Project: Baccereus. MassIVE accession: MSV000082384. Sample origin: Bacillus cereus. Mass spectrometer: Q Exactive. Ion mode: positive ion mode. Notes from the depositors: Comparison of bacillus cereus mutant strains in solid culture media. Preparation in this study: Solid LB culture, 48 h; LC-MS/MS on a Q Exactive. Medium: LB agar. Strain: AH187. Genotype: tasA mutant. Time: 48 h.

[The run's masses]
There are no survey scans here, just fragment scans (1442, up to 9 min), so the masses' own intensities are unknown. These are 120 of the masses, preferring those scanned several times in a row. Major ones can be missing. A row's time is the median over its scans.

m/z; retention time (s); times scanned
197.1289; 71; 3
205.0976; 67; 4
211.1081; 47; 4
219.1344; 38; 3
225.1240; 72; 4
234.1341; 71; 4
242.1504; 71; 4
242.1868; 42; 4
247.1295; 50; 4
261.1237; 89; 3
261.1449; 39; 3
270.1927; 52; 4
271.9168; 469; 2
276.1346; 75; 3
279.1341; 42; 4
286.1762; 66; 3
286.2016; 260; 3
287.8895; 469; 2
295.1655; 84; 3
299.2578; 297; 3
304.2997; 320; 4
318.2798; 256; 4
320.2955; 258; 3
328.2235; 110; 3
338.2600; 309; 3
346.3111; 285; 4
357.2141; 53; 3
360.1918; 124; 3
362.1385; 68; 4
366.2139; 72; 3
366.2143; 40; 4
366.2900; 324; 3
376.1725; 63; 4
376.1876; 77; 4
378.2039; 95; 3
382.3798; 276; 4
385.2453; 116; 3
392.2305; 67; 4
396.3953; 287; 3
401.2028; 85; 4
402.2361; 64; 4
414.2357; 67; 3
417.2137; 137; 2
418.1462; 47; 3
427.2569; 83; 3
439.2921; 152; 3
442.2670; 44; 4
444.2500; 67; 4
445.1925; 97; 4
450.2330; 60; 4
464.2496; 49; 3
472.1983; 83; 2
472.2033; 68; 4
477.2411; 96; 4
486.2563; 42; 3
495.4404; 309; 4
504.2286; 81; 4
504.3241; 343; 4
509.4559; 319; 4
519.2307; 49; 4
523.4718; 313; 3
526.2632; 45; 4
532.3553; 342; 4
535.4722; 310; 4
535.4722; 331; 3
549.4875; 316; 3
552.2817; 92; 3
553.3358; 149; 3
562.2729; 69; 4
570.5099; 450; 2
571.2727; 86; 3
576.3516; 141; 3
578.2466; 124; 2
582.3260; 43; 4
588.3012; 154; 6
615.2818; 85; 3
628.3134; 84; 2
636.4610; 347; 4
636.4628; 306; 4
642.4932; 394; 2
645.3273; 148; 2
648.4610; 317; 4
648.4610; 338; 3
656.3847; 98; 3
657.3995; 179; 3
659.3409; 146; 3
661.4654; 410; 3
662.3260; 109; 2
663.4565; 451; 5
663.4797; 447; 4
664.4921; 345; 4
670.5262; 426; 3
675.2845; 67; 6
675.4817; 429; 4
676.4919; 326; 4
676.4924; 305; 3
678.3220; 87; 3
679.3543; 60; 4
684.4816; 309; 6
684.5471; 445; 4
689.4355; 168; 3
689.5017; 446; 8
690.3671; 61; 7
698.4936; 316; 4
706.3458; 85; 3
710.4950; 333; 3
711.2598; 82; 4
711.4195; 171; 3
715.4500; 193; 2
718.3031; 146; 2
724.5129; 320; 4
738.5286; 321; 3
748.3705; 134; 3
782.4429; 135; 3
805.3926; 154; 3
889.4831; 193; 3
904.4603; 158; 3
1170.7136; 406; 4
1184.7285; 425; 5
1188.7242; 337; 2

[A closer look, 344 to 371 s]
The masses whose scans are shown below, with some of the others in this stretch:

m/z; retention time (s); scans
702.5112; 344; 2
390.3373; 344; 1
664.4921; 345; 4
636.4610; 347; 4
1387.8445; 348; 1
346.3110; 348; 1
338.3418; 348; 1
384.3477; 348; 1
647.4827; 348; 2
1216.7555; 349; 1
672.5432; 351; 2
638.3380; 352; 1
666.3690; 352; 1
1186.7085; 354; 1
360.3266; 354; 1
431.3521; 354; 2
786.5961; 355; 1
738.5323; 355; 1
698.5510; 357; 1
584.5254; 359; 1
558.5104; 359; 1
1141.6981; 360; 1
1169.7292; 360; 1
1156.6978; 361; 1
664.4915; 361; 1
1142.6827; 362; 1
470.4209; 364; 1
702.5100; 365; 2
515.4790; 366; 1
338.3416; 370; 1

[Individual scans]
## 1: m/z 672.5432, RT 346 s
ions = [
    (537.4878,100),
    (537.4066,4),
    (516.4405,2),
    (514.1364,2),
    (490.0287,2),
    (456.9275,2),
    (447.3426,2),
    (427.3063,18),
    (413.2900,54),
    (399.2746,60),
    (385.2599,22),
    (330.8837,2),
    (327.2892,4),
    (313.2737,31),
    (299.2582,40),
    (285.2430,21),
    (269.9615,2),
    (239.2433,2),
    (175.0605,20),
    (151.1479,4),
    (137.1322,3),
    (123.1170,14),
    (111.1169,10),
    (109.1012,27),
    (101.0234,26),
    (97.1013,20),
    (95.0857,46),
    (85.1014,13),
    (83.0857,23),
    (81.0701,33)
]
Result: Best ion formula, uncertain: C38H74NO8+.
Fragment ions:
81.0701 C6H9+
83.0857 C6H11+
85.1014 C6H13+
95.0857 C7H11+
97.1013 C7H13+
101.0234 C4H5O3+
109.1012 C8H13+
111.1169 C8H15+
123.1170 C9H15+
175.0605 C7H11O5+
285.2430 C17H33O3+
299.2582 C18H35O3+
313.2737 C19H37O3+
327.2892 C20H39O3+
385.2599 C21H37O6+
399.2746 C22H39O6+
413.2900 C23H41O6+
427.3063 C24H43O6+
537.4878 C34H65O4+

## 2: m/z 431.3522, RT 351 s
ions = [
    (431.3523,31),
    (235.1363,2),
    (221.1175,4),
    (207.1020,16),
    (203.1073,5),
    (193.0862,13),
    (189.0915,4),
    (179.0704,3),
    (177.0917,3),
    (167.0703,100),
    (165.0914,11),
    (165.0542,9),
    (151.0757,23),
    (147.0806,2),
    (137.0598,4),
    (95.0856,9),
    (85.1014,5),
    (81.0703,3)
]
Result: Best ion formula, uncertain: C28H47O3+.
Fragment ions:
85.1014 C6H13+
95.0856 C7H11+
137.0598 C8H9O2+
151.0757 C9H11O2+
165.0542 C9H9O3+
165.0914 C10H13O2+
167.0703 C9H11O3+
193.0862 C11H13O3+
203.1073 C13H15O2+
207.1020 C12H15O3+
431.3523 C28H47O3+ precursor

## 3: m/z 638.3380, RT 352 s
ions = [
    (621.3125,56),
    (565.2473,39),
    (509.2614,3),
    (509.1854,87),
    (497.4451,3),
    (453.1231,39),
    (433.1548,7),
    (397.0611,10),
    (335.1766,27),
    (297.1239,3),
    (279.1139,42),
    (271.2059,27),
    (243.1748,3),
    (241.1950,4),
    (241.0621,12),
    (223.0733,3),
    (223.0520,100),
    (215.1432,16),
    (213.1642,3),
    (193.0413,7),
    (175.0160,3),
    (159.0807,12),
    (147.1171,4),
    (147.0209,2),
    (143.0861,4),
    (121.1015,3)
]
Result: [M+NH4]+ of C33H50O7P2; best candidate, uncertain: CC(C)(C)c1ccc(OP2OCC3(CO2)COP(=O)(Oc2ccc(C(C)(C)C)cc2C(C)(C)C)OC3)c(C(C)(C)C)c1.
Chance of each structure for C33H50O7P2 [M+NH4]+:
CC(C)(C)c1ccc(OP2OCC3(CO2)COP(=O)(Oc2ccc(C(C)(C)C)cc2C(C)(C)C)OC3)c(C(C)(C)C)c1: 0.54
something else: 0.46
Fragment ions:
159.0807 C11H11O+
215.1432 C15H19O+
223.0520 C11H12O3P+
241.0621 C11H14O4P+
241.1950 C18H25+
271.2059 C19H27O+
279.1139 C15H20O3P+
335.1766 C19H28O3P+
397.0611 C17H19O7P2+
433.1548 C19H31O7P2+
453.1231 C21H27O7P2+
509.1854 C25H35O7P2+
565.2473 C29H43O7P2+ (loss of C4H11N)
621.3125 C33H51O7P2+ (loss of NH3)

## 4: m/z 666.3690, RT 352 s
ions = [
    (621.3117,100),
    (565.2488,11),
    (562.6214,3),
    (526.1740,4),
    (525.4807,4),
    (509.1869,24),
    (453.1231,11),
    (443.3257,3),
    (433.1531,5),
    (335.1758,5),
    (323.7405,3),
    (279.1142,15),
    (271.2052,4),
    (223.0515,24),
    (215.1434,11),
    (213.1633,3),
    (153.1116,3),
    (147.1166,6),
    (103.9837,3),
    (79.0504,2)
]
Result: Mass differences fit C2H7N to 621.3117. Low-mass fragments fit 147.1166 C11H15+.

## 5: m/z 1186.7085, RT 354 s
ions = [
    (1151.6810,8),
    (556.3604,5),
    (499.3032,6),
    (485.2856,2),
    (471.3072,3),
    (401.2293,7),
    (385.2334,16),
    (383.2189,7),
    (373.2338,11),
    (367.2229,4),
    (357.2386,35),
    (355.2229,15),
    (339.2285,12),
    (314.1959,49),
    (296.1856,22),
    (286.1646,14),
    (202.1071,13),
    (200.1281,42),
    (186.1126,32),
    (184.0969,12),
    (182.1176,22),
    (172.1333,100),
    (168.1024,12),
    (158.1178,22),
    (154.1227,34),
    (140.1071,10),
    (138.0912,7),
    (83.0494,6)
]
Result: Low-mass fragments fit 172.1333 C9H18NO2+, 168.1024 C9H14NO2+, 158.1178 C8H16NO2+, 154.1227 C9H16NO+, 140.1071 C8H14NO+, 83.0494 C5H7O+.

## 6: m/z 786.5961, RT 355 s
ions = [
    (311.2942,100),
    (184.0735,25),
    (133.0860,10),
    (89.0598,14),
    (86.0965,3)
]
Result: [M+NH4]+ of C40H80O13; a weak lead is CCCCCCCCCCCCCCCCCC(=O)OCCOCCOCCOCCOCCOCCOCCOCCOCCOCCOCCO or something close to it.
Fragment ions:
89.0598 C4H9O2+
133.0860 C6H13O3+
311.2942 C20H39O2+

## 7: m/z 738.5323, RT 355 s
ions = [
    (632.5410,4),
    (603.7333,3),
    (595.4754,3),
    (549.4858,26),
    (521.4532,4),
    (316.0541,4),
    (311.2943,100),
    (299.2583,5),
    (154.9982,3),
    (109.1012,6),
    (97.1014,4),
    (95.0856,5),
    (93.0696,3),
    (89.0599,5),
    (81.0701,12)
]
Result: Low-mass fragments fit 109.1012 C8H13+, 95.0856 C7H11+, 81.0701 C6H9+.

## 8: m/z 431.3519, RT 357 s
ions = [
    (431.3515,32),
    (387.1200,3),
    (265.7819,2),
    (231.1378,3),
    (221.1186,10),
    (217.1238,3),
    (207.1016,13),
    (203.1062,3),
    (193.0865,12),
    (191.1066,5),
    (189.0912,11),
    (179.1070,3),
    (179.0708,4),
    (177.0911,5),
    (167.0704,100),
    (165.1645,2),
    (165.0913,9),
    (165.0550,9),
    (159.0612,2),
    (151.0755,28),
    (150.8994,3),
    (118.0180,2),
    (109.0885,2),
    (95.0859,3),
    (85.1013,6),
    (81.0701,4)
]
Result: C28H47O3+; most likely C28H46O3 as [M+H]+. No structure assigned.
Chance of each structure for C28H46O3 [M+H]+:
CC(=CCC1=C(O)C(C)=C(C)C(=O)C1=O)CCCC(C)CCCC(C)CCCC(C)C: 0.25
CC1=C(C)C2=C(CCC(C)(CCCC(C)CCCC(C)CCCC(C)C)O2)C(=O)C1=O: 0.19
2-hexadecyl-2,7,8-trimethyl-3,4-dihydrochromene-5,6-dione, CCCCCCCCCCCCCCCCC1(C)CCC2=C(O1)C(C)=C(C)C(=O)C2=O: 0.03
something else: 0.53
Fragment ions:
81.0701 C6H9+
85.1013 C6H13+
151.0755 C9H11O2+
165.0550 C9H9O3+
165.0913 C10H13O2+
167.0704 C9H11O3+
177.0911 C11H13O2+
189.0912 C12H13O2+
191.1066 C12H15O2+
193.0865 C11H13O3+
207.1016 C12H15O3+
431.3515 C28H47O3+ precursor

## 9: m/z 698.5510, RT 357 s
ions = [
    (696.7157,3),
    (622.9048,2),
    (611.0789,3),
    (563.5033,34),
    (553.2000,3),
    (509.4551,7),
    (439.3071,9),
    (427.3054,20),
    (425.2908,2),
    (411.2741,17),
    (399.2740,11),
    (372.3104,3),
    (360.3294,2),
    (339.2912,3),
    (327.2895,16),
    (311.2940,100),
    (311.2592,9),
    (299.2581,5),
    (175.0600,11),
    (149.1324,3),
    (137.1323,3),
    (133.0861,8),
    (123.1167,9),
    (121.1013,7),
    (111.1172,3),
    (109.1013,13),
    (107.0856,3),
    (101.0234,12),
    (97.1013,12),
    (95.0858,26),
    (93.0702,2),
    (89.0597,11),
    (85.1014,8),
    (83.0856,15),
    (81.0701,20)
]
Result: Low-mass fragments fit 133.0861 C6H13O3+, 123.1167 C9H15+, 121.1013 C9H13+, 109.1013 C8H13+, 101.0234 C4H5O3+, 97.1013 C7H13+, 95.0858 C7H11+, 89.0597 C4H9O2+, 85.1014 C6H13+, 83.0856 C6H11+, 81.0701 C6H9+. Ranked ion formulas (unconfirmed): C40H77NO6P+ 0.16.

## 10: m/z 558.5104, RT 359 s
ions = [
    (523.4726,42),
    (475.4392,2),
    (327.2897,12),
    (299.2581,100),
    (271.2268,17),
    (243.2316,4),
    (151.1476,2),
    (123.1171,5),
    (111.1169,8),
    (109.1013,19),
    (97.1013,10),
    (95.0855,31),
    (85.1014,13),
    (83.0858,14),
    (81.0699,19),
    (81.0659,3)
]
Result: Fragments are those of a diacylglycerol. Mass fits DG 15:0_15:0, C33H64O5, as [M+NH4]+.
Fragment ions:
81.0699 C6H9+
83.0858 C6H11+
85.1014 C6H13+
95.0855 C7H11+
97.1013 C7H13+
109.1013 C8H13+
111.1169 C8H15+
123.1171 C9H15+
271.2268 C16H31O3+
299.2581 C18H35O3+
327.2897 C20H39O3+
523.4726 C33H63O4+ (loss of H2O + NH3)

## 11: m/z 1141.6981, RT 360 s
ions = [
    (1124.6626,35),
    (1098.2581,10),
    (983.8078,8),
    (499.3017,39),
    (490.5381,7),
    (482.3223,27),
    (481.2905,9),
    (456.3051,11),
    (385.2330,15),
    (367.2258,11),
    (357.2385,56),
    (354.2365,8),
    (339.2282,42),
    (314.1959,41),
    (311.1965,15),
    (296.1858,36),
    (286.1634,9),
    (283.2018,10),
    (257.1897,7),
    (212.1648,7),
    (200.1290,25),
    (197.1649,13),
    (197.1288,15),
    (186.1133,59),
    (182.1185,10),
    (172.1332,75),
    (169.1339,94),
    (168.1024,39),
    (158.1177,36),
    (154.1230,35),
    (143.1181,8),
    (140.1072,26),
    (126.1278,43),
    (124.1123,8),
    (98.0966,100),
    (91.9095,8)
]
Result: Low-mass fragments fit 172.1332 C9H18NO2+, 169.1339 C9H17N2O+, 168.1024 C9H14NO2+, 158.1177 C8H16NO2+, 154.1230 C9H16NO+, 143.1181 C7H15N2O+, 140.1072 C8H14NO+, 126.1278 C8H16N+, 124.1123 C8H14N+, 98.0966 C6H12N+.

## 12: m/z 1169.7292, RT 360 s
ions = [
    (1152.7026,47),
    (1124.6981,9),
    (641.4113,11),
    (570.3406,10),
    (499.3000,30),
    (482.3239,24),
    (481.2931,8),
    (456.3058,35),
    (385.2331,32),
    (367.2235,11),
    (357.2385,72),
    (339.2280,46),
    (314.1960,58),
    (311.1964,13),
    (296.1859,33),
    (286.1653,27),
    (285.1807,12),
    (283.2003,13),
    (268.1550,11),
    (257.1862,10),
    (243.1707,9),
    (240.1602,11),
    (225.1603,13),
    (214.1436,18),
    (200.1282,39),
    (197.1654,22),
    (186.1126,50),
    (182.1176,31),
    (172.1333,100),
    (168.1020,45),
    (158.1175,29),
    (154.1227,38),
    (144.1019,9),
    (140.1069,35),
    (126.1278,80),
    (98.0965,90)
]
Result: Mass differences fit NH3 to 1152.7026. Low-mass fragments fit 172.1333 C9H18NO2+, 158.1175 C8H16NO2+, 154.1227 C9H16NO+, 144.1019 C7H14NO2+, 140.1069 C8H14NO+, 126.1278 C8H16N+, 98.0965 C6H12N+.

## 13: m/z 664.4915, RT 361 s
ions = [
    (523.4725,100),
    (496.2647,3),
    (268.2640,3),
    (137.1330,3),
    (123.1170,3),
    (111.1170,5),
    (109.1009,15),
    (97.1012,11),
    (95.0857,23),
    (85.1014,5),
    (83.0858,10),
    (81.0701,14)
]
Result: Lipid: PE 30:0 (C35H70NO8P, [M+H]+).
Fragment ions:
81.0701 C6H9+
83.0858 C6H11+
85.1014 C6H13+
95.0857 C7H11+
97.1012 C7H13+
109.1009 C8H13+
111.1170 C8H15+
523.4725 C33H63O4+

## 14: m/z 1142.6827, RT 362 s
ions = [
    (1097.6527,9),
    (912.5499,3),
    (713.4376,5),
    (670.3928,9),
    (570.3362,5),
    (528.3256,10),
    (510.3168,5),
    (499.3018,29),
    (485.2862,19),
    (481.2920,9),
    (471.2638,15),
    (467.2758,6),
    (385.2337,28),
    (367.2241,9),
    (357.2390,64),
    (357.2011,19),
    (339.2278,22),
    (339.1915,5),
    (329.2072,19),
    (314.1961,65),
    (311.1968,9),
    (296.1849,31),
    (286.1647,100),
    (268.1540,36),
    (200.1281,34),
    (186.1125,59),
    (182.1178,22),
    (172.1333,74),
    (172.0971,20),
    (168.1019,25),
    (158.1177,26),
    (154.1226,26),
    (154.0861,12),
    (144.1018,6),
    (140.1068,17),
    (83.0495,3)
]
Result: [M+NH4]+ of C55H92N6O18; a weak lead is CC(C)CC1OC(=O)C(C)NC(=O)C(C(C)C)OC(=O)C(C)NC(=O)C(CC(C)C)OC(=O)C(C(C)C)NC(=O)C(C(C)C)OC(=O)C(C)NC(=O)C(CC(C)C)OC(=O)C(C(C)C)NC(=O)C(C(C)C)OC(=O)C(C)NC1=O or something close to it. Class: Peptidomimetics.
Chance of each structure for C55H92N6O18 [M+NH4]+:
CC(C)CC1OC(=O)C(C)NC(=O)C(C(C)C)OC(=O)C(C)NC(=O)C(CC(C)C)OC(=O)C(C(C)C)NC(=O)C(C(C)C)OC(=O)C(C)NC(=O)C(CC(C)C)OC(=O)C(C(C)C)NC(=O)C(C(C)C)OC(=O)C(C)NC1=O: 0.07
CC(C)CC1OC(=O)C(C(C)C)NC(=O)C(C)OC(=O)C(C)NC(=O)C(CC(C)C)OC(=O)C(C(C)C)NC(=O)C(C(C)C)OC(=O)C(C)NC(=O)C(CC(C)C)OC(=O)C(C(C)C)NC(=O)C(C(C)C)OC(=O)C(C)NC1=O: 0.06
something else: 0.87
Fragment ions:
140.1068 C8H14NO+
144.1018 C7H14NO2+
154.0861 C8H12NO2+
154.1226 C9H16NO+
158.1177 C8H16NO2+
168.1019 C9H14NO2+
172.0971 C8H14NO3+
172.1333 C9H18NO2+
182.1178 C10H16NO2+
186.1125 C9H16NO3+
200.1281 C10H18NO3+
268.1540 C14H22NO4+
286.1647 C14H24NO5+
311.1968 C16H27N2O4+
314.1961 C16H28NO5+
329.2072 C16H29N2O5+
339.1915 C17H27N2O5+
339.2278 C18H31N2O4+
471.2638 C30H35N2O3+
713.4376 C40H61N2O9+

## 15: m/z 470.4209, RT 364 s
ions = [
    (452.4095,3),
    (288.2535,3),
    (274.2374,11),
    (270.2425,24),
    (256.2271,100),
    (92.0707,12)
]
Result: Composition C28H56NO4+; not identified further. Class: Fatty Acyls.
Fragment ions:
92.0707 C3H10NO2+
256.2271 C15H30NO2+
270.2425 C16H32NO2+
274.2374 C15H32NO3+

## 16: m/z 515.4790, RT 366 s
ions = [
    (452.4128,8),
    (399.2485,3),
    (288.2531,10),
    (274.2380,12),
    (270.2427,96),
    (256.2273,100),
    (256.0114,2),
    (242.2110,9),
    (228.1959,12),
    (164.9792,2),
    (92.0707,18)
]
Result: C30H63N2O4+; most likely C30H59NO4 as [M+NH4]+. No structure assigned.
Fragment ions:
92.0707 C3H10NO2+
228.1959 C13H26NO2+
242.2110 C14H28NO2+
256.2273 C15H30NO2+
270.2427 C16H32NO2+
274.2380 C15H32NO3+
288.2531 C16H34NO3+

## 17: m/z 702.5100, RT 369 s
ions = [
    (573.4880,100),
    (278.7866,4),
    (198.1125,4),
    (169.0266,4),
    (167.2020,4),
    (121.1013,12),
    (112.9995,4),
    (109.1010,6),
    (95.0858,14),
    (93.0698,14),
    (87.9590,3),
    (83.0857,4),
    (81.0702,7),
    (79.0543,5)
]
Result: [M+NH4]+ of C38H69O8P; a weak lead is CCC=CCC=CCC=CCCCCCCCC(=O)OC(COC(=O)CCCCCCCCCCCCCCC)COP(=O)(O)OC or something close to it. Class: Glycerophospholipids.
Fragment ions:
79.0543 C6H7+
81.0702 C6H9+
93.0698 C7H9+
95.0858 C7H11+
109.1010 C8H13+
121.1013 C9H13+
169.0266 C4H10O5P+
573.4880 C37H65O4+

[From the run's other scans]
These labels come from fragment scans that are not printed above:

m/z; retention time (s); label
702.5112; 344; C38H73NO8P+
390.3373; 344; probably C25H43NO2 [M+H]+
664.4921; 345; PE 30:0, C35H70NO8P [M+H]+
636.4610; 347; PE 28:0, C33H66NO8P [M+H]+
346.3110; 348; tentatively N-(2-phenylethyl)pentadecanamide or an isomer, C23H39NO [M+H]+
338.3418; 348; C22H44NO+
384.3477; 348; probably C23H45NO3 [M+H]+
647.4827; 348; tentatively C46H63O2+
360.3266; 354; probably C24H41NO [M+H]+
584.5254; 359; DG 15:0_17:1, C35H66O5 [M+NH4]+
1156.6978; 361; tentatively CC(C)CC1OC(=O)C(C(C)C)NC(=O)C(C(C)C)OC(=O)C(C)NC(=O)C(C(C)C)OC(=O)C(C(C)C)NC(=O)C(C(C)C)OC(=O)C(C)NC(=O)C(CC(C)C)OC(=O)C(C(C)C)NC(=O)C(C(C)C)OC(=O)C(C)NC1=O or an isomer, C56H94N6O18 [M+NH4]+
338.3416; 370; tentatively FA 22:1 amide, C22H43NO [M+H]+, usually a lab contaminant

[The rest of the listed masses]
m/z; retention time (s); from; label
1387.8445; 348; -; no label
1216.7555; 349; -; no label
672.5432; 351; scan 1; tentatively C38H74NO8+
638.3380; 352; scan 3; tentatively CC(C)(C)c1ccc(OP2OCC3(CO2)COP(=O)(Oc2ccc(C(C)(C)C)cc2C(C)(C)C)OC3)c(C(C)(C)C)c1, C33H50O7P2 [M+NH4]+, usually a lab contaminant
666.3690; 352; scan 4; no label
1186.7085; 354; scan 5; no label
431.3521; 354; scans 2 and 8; probably C28H46O3 [M+H]+
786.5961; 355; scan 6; tentatively CCCCCCCCCCCCCCCCCC(=O)OCCOCCOCCOCCOCCOCCOCCOCCOCCOCCOCCO or an isomer, C40H80O13 [M+NH4]+, usually a lab contaminant
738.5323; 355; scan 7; no label
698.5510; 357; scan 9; no label
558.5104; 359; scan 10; DG 15:0_15:0, C33H64O5 [M+NH4]+
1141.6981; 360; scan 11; no label
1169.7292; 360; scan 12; no label
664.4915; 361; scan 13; PE 30:0, C35H70NO8P [M+H]+
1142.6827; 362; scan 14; tentatively CC(C)CC1OC(=O)C(C)NC(=O)C(C(C)C)OC(=O)C(C)NC(=O)C(CC(C)C)OC(=O)C(C(C)C)NC(=O)C(C(C)C)OC(=O)C(C)NC(=O)C(CC(C)C)OC(=O)C(C(C)C)NC(=O)C(C(C)C)OC(=O)C(C)NC1=O or an isomer, C55H92N6O18 [M+NH4]+
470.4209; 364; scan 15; C28H56NO4+
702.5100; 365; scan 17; tentatively CCC=CCC=CCC=CCCCCCCCC(=O)OC(COC(=O)CCCCCCCCCCCCCCC)COP(=O)(O)OC or an isomer, C38H69O8P [M+NH4]+
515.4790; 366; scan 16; probably C30H59NO4 [M+NH4]+